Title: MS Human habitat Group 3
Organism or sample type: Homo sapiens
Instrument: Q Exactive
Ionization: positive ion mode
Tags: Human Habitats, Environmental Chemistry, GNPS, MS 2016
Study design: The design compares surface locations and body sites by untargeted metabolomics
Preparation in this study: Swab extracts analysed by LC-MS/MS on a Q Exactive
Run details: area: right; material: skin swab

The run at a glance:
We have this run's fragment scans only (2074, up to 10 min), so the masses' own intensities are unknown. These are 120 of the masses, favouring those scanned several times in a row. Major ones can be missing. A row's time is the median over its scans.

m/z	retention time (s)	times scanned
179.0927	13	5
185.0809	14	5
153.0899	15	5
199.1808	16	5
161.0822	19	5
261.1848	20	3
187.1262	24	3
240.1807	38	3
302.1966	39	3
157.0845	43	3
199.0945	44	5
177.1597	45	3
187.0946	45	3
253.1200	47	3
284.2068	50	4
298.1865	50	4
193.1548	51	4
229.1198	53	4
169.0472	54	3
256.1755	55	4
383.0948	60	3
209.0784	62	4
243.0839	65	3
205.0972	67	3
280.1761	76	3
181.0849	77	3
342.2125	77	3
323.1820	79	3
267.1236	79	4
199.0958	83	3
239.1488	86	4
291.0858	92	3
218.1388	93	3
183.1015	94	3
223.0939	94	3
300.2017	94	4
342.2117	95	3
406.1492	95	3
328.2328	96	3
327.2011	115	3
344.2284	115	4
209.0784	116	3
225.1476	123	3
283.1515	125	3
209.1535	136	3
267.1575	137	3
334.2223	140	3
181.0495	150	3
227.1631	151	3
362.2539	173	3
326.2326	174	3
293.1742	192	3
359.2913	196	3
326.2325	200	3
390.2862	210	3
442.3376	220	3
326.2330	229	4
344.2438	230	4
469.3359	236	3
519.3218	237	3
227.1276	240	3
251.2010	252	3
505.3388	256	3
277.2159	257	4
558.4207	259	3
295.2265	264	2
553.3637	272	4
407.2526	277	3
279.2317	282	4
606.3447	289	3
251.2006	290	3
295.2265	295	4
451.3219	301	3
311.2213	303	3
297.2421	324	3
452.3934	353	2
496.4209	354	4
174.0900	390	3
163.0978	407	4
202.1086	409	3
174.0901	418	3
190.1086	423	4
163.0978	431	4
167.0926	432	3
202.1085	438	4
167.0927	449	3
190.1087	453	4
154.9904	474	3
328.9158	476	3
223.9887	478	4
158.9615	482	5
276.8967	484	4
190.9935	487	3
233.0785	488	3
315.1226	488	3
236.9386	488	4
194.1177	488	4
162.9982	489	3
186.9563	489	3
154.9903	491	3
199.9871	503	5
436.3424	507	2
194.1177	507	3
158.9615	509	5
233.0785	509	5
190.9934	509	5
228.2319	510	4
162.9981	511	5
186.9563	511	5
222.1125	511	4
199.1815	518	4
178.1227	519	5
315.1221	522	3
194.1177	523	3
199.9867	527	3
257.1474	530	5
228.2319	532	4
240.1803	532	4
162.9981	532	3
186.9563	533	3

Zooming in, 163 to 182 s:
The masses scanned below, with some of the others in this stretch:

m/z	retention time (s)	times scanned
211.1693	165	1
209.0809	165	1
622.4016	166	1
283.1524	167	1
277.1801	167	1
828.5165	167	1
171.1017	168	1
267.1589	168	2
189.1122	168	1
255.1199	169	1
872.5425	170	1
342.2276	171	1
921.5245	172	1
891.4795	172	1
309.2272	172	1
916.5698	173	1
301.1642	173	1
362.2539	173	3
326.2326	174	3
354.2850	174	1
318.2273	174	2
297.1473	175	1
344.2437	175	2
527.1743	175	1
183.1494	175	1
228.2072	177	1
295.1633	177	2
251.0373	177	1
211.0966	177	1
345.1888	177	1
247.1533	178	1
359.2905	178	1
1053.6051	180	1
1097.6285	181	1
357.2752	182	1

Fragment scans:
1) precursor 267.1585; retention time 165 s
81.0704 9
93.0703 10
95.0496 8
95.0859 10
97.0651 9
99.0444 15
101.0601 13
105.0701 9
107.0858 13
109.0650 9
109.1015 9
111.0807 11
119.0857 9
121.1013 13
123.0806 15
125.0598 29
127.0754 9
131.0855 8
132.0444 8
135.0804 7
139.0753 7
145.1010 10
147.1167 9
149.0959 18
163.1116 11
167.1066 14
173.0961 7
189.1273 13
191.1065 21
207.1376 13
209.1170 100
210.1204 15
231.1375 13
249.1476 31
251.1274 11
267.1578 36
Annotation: Ion C15H23O4+, likely [M+H]+ of C15H22O4; structure open. Confidence 0.81.
Assigned peaks:
  267.1578 C15H23O4+ precursor
  251.1274 C14H19O4+ (loss of CH4)
  231.1375 C15H19O2+ (loss of 2 H2O)
  209.1170 C12H17O3+ (loss of C3H6O)
  207.1376 C13H19O2+ (loss of C2H4O2)
  191.1065 C12H15O2+ (loss of C3H8O2)
  189.1273 C13H17O+ (loss of C2H6O3)
  173.0961 C12H13O+
  167.1066 C10H15O2+
  163.1116 C11H15O+
  149.0959 C10H13O+
  147.1167 C11H15+
  145.1010 C11H13+
  139.0753 C8H11O2+
  135.0804 C9H11O+
  131.0855 C10H11+
  127.0754 C7H11O2+
  125.0598 C7H9O2+
  123.0806 C8H11O+
  121.1013 C9H13+
  119.0857 C9H11+
  111.0807 C7H11O+
  109.1015 C8H13+
  109.0650 C7H9O+
  107.0858 C8H11+
  105.0701 C8H9+
  101.0601 C5H9O2+
  99.0444 C5H7O2+
  97.0651 C6H9O+
  95.0859 C7H11+
  95.0496 C6H7O+
  93.0703 C7H9+
  81.0704 C6H9+

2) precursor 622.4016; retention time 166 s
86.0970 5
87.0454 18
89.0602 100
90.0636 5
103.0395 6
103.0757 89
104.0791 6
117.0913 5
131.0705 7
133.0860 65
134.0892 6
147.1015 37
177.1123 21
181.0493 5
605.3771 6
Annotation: [M+NH4]+ of C27H56O14; best candidate, uncertain: COCCOCCOCCOCCOCCOCCOCCOCCOCCOCCOCCOCCOCCO. Confidence 0.64. Likely class: Organooxygen compounds.
Chance of each structure for C27H56O14 [M+NH4]+:
  COCCOCCOCCOCCOCCOCCOCCOCCOCCOCCOCCOCCOCCO (0.64)
  something else (0.36)
Assigned peaks:
  605.3771 C27H57O14+ (loss of NH3)
  181.0493 C9H9O4+
  177.1123 C8H17O4+
  147.1015 C7H15O3+
  131.0705 C6H11O3+
  117.0913 C6H13O2+
  103.0757 C5H11O2+
  103.0395 C4H7O3+
  89.0602 C4H9O2+

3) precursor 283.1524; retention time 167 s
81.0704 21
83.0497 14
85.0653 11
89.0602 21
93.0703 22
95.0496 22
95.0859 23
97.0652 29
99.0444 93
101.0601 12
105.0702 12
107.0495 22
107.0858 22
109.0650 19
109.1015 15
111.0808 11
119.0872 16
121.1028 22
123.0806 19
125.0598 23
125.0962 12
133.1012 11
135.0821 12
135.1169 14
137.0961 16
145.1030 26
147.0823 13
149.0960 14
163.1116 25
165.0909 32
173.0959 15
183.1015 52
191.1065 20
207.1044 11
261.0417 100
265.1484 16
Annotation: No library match. No confident formula. Mass differences fit C6H10O4 to 137.0961. Low-mass fragments fit 135.1169 C10H15+, 111.0808 C7H11O+, 109.1015 C8H13+, 109.0650 C7H9O+, 107.0858 C8H11+, 107.0495 C7H7O+, 105.0702 C8H9+, 101.0601 C5H9O2+, 99.0444 C5H7O2+, 97.0652 C6H9O+, 95.0859 C7H11+, 93.0703 C7H9+, 89.0602 C4H9O2+, 85.0653 C5H9O+, 83.0497 C5H7O+, 81.0704 C6H9+.

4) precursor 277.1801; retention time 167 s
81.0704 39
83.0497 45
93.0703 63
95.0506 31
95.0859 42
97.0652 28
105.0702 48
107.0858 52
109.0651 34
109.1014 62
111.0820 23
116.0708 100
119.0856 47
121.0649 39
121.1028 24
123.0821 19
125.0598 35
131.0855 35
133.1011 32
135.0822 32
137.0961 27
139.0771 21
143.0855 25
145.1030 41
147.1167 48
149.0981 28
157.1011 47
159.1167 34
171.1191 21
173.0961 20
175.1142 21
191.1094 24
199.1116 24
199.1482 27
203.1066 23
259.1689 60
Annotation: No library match. No confident formula. Low-mass fragments fit 159.1167 C12H15+, 157.1011 C12H13+, 147.1167 C11H15+, 143.0855 C11H11+, 131.0855 C10H11+, 119.0856 C9H11+, 109.1014 C8H13+, 109.0651 C7H9O+, 107.0858 C8H11+, 105.0702 C8H9+, 97.0652 C6H9O+, 95.0859 C7H11+, 93.0703 C7H9+, 83.0497 C5H7O+, 81.0704 C6H9+.

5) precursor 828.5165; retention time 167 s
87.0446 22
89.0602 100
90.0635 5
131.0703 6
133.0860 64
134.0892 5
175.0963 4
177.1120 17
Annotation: [M+NH4]+ of C36H74O19, probably OCCOCCOCCOCCOCCOCCOCCOCCOCCOCCOCCOCCOCCOCCOCCOCCOCCOCCO. Confidence 0.70. Likely class: Organooxygen compounds.
Chance of each structure for C36H74O19 [M+NH4]+:
  OCCOCCOCCOCCOCCOCCOCCOCCOCCOCCOCCOCCOCCOCCOCCOCCOCCOCCO (0.70)
  something else (0.30)
Assigned peaks:
  177.1120 C8H17O4+ (piece *CCOCCOCCOCCO)
  175.0963 C8H15O4+
  131.0703 C6H11O3+
  89.0602 C4H9O2+ (piece *CCOCCO)
  87.0446 C4H7O2+

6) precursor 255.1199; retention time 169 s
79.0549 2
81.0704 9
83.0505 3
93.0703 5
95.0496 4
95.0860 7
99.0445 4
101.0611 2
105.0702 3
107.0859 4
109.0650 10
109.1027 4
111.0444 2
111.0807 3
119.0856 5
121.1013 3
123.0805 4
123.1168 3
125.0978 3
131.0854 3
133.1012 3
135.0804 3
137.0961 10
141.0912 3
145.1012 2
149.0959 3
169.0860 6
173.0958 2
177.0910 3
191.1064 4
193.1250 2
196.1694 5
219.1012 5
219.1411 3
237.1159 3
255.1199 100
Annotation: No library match. No confident formula. Low-mass fragments fit 145.1012 C11H13+, 131.0854 C10H11+, 123.1168 C9H15+, 119.0856 C9H11+, 111.0807 C7H11O+, 105.0702 C8H9+, 99.0445 C5H7O2+, 95.0860 C7H11+, 93.0703 C7H9+, 81.0704 C6H9+, 79.0549 C6H7+.

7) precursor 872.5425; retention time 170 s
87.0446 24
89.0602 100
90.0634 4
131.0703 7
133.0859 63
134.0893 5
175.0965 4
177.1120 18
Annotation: [M+NH4]+ of C38H78O20, probably OCCOCCOCCOCCOCCOCCOCCOCCOCCOCCOCCOCCOCCOCCOCCOCCOCCOCCOCCO. Confidence 0.73. Likely class: Organooxygen compounds.
Chance of each structure for C38H78O20 [M+NH4]+:
  OCCOCCOCCOCCOCCOCCOCCOCCOCCOCCOCCOCCOCCOCCOCCOCCOCCOCCOCCO (0.73)
  something else (0.27)
Assigned peaks:
  177.1120 C8H17O4+ (piece *CCOCCOCCOCCO)
  175.0965 C8H15O4+
  131.0703 C6H11O3+
  89.0602 C4H9O2+ (piece *CCOCCO)
  87.0446 C4H7O2+

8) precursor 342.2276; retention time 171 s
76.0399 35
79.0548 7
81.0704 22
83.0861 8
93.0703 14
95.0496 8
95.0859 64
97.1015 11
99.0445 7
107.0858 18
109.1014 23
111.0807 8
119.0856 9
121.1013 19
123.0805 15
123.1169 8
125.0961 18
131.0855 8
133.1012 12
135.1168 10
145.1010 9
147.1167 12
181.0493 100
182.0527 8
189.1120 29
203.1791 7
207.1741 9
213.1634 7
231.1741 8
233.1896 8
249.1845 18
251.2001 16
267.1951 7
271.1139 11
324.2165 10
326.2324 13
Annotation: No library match. No confident formula. Low-mass fragments fit 147.1167 C11H15+, 135.1168 C10H15+, 131.0855 C10H11+, 123.1169 C9H15+, 121.1013 C9H13+, 119.0856 C9H11+, 111.0807 C7H11O+, 109.1014 C8H13+, 107.0858 C8H11+, 99.0445 C5H7O2+, 97.1015 C7H13+, 95.0859 C7H11+, 95.0496 C6H7O+, 93.0703 C7H9+, 83.0861 C6H11+, 81.0704 C6H9+, 79.0548 C6H7+, 76.0399 C2H6NO2+.

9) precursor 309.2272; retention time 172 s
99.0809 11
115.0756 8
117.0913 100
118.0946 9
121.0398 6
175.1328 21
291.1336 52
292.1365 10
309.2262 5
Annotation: Ion C15H33O6+, likely [M+H]+ of C15H32O6; structure open. Confidence 0.89. Likely class: Organooxygen compounds. This scan alone may not settle the call.
Chance of each structure for C15H32O6 [M+H]+:
  PPG (5), CC(O)COC(C)COC(C)COC(C)COC(C)CO (0.24)
  OCCCOCCCOCCCOCCCOCCCO (0.05)
  CC(O)COCC(C)OC(C)COCC(C)OC(C)CO (0.03)
  something else (0.68)
Assigned peaks:
  309.2262 C15H33O6+ precursor
  175.1328 C9H19O3+
  117.0913 C6H13O2+
  115.0756 C6H11O2+
  99.0809 C6H11O+

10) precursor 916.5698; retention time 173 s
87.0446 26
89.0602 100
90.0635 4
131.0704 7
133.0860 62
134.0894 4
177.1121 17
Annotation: [M+NH4]+ of C40H82O21, probably OCCOCCOCCOCCOCCOCCOCCOCCOCCOCCOCCOCCOCCOCCOCCOCCOCCOCCOCCOCCO. Confidence 0.77. Likely class: Organooxygen compounds.
Chance of each structure for C40H82O21 [M+NH4]+:
  OCCOCCOCCOCCOCCOCCOCCOCCOCCOCCOCCOCCOCCOCCOCCOCCOCCOCCOCCOCCO (0.77)
  something else (0.23)
Assigned peaks:
  177.1121 C8H17O4+ (piece *CCOCCOCCOCCO)
  131.0704 C6H11O3+
  89.0602 C4H9O2+ (piece *CCOCCO)
  87.0446 C4H7O2+

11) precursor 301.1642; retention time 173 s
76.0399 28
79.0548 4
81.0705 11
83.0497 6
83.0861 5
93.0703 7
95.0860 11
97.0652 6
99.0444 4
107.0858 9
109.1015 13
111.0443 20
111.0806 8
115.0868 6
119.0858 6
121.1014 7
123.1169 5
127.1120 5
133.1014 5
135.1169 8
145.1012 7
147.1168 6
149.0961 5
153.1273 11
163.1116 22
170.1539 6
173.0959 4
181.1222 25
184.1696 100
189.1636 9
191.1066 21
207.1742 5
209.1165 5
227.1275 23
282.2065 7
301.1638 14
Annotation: Tentative composition C15H25O6+. Another ion of the same compound would help confirm this. Confidence 0.83.
Assigned peaks:
  301.1638 C15H25O6+ precursor
  227.1275 C12H19O4+ (loss of C3H6O2)
  191.1066 C12H15O2+
  189.1636 C14H21+
  181.1222 C11H17O2+
  173.0959 C12H13O+
  163.1116 C11H15O+
  153.1273 C10H17O+
  149.0961 C10H13O+
  147.1168 C11H15+
  145.1012 C11H13+
  135.1169 C10H15+
  127.1120 C8H15O+
  123.1169 C9H15+
  121.1014 C9H13+
  119.0858 C9H11+
  111.0806 C7H11O+
  111.0443 C6H7O2+
  109.1015 C8H13+
  107.0858 C8H11+
  99.0444 C5H7O2+
  97.0652 C6H9O+
  95.0860 C7H11+
  93.0703 C7H9+
  83.0861 C6H11+
  83.0497 C5H7O+
  81.0705 C6H9+
  79.0548 C6H7+

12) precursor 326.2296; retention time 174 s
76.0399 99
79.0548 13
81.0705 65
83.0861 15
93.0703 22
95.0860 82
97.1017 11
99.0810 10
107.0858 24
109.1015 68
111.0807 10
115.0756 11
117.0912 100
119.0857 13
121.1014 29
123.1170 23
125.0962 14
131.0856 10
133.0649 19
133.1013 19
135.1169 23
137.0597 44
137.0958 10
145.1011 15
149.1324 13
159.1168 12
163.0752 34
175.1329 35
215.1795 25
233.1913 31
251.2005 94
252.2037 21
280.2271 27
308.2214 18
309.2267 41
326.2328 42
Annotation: Tentative composition C18H32NO4+. Confidence 0.79.
Assigned peaks:
  326.2328 C18H32NO4+ precursor
  308.2214 C18H30NO3+ (loss of H2O)
  280.2271 C17H30NO2+ (loss of CH2O2)
  251.2005 C16H27O2+ (loss of C2H5NO2)
  233.1913 C16H25O+ (loss of C2H7NO3)
  215.1795 C16H23+
  175.1329 C9H19O3+
  163.0752 C10H11O2+
  159.1168 C12H15+
  149.1324 C11H17+
  145.1011 C11H13+
  137.0958 C9H13O+
  137.0597 C8H9O2+
  135.1169 C10H15+
  133.0649 C9H9O+
  131.0856 C10H11+
  125.0962 C8H13O+
  123.1170 C9H15+
  121.1014 C9H13+
  119.0857 C9H11+
  117.0912 C6H13O2+
  115.0756 C6H11O2+
  111.0807 C7H11O+
  109.1015 C8H13+
  107.0858 C8H11+
  99.0810 C6H11O+
  97.1017 C7H13+
  95.0860 C7H11+
  93.0703 C7H9+
  83.0861 C6H11+
  81.0705 C6H9+
  79.0548 C6H7+
  76.0399 C2H6NO2+

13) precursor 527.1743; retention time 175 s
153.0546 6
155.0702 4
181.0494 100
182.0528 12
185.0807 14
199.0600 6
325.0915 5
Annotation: [M+H]+ of C24H30O13; a weak lead is COc1cc(C(=O)OCC2OC(Oc3cc(OC)c(OC)c(OC)c3)C(O)C(O)C2O)cc(OC)c1O or something close to it. Confidence 0.53. Likely class: Tannins.
Chance of each structure for C24H30O13 [M+H]+:
  COc1cc(C(=O)OCC2OC(Oc3cc(OC)c(OC)c(OC)c3)C(O)C(O)C2O)cc(OC)c1O (0.12)
  COc1cc(OC)c(OC2OC(COC(=O)c3cc(OC)c(O)c(OC)c3)C(O)C(O)C2O)c(OC)c1 (in silico) (0.04)
  something else (0.84)
Assigned peaks:
  325.0915 C15H17O8+
  199.0600 C9H11O5+
  185.0807 C9H13O4+
  181.0494 C9H9O4+
  155.0702 C8H11O3+
  153.0546 C8H9O3+

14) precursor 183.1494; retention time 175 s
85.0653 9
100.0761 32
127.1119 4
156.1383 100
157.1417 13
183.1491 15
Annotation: Ion C10H19N2O+, likely [M+H]+ of C10H18N2O; structure open. Confidence 0.99.
Assigned peaks:
  183.1491 C10H19N2O+ precursor
  156.1383 C9H18NO+ (loss of HCN)
  127.1119 C8H15O+ (loss of C2H4N2)
  100.0761 C5H10NO+ (loss of C5H9N)
  85.0653 C5H9O+ (loss of C5H10N2)

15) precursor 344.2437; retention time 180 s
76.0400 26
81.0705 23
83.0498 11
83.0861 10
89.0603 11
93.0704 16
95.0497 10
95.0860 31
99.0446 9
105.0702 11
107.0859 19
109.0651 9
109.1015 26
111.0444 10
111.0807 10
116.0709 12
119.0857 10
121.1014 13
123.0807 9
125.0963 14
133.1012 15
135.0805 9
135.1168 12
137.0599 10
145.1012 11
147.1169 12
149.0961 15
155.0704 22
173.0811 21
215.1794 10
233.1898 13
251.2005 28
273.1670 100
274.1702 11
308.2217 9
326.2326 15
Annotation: Tentative composition C18H34NO5+. Confidence 0.52.
Assigned peaks:
  326.2326 C18H32NO4+ (loss of H2O)
  308.2217 C18H30NO3+ (loss of 2 H2O)
  251.2005 C16H27O2+ (loss of C2H7NO3)
  233.1898 C16H25O+
  215.1794 C16H23+
  173.0811 C8H13O4+
  155.0704 C8H11O3+
  149.0961 C10H13O+
  147.1169 C11H15+
  145.1012 C11H13+
  137.0599 C8H9O2+
  135.1168 C10H15+
  135.0805 C9H11O+
  125.0963 C8H13O+
  123.0807 C8H11O+
  121.1014 C9H13+
  119.0857 C9H11+
  116.0709 C5H10NO2+
  111.0807 C7H11O+
  111.0444 C6H7O2+
  109.1015 C8H13+
  109.0651 C7H9O+
  107.0859 C8H11+
  105.0702 C8H9+
  99.0446 C5H7O2+
  95.0860 C7H11+
  95.0497 C6H7O+
  93.0704 C7H9+
  83.0861 C6H11+
  83.0498 C5H7O+
  81.0705 C6H9+
  76.0400 C2H6NO2+

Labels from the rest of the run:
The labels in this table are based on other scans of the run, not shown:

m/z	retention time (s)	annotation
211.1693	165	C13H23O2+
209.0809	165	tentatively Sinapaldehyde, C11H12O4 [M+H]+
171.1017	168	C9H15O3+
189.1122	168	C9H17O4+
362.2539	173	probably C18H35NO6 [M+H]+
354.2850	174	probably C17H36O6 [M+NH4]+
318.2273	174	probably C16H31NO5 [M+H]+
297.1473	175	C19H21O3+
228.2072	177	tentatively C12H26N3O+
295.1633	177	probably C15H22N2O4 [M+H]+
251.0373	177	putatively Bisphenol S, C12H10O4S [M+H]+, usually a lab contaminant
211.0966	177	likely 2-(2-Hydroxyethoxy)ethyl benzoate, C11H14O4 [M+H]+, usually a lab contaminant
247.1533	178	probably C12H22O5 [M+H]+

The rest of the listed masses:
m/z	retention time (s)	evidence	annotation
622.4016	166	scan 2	tentatively COCCOCCOCCOCCOCCOCCOCCOCCOCCOCCOCCOCCOCCO, C27H56O14 [M+NH4]+, usually a lab contaminant
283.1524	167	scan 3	unlabelled
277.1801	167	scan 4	unlabelled
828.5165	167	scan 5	likely OCCOCCOCCOCCOCCOCCOCCOCCOCCOCCOCCOCCOCCOCCOCCOCCOCCOCCO, C36H74O19 [M+NH4]+, usually a lab contaminant
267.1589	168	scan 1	probably C15H22O4 [M+H]+
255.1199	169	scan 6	unlabelled
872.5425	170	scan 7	likely OCCOCCOCCOCCOCCOCCOCCOCCOCCOCCOCCOCCOCCOCCOCCOCCOCCOCCOCCO, C38H78O20 [M+NH4]+, usually a lab contaminant
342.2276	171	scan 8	unlabelled
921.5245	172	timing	probably [M+Na]+ of the molecule that gives 916.5698 (C40H82O21), usually a lab contaminant
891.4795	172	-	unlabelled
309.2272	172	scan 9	probably C15H32O6 [M+H]+
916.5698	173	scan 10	likely OCCOCCOCCOCCOCCOCCOCCOCCOCCOCCOCCOCCOCCOCCOCCOCCOCCOCCOCCOCCO, C40H82O21 [M+NH4]+, usually a lab contaminant
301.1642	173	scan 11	tentatively C15H25O6+
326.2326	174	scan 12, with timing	probably [M+H-2H2O]+ of the molecule that gives 362.2539 (C18H35NO6)
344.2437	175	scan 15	tentatively C18H34NO5+
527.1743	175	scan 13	tentatively COc1cc(C(=O)OCC2OC(Oc3cc(OC)c(OC)c(OC)c3)C(O)C(O)C2O)cc(OC)c1O or an isomer, C24H30O13 [M+H]+
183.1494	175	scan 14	probably C10H18N2O [M+H]+
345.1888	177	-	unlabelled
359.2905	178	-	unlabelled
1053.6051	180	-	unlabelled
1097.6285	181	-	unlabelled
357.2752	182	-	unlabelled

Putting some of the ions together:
- At 173 s, 2 masses probably come from one molecule, likely OCCOCCOCCOCCOCCOCCOCCOCCOCCOCCOCCOCCOCCOCCOCCOCCOCCOCCOCCOCCO (C40H82O21), usually a lab contaminant: 916.5698 [M+NH4]+ and 921.5245 [M+Na]+.
- At 173 s, 2 masses probably come from one molecule, C18H35NO6: 362.2539 [M+H]+ and 326.2326 [M+H-2H2O]+.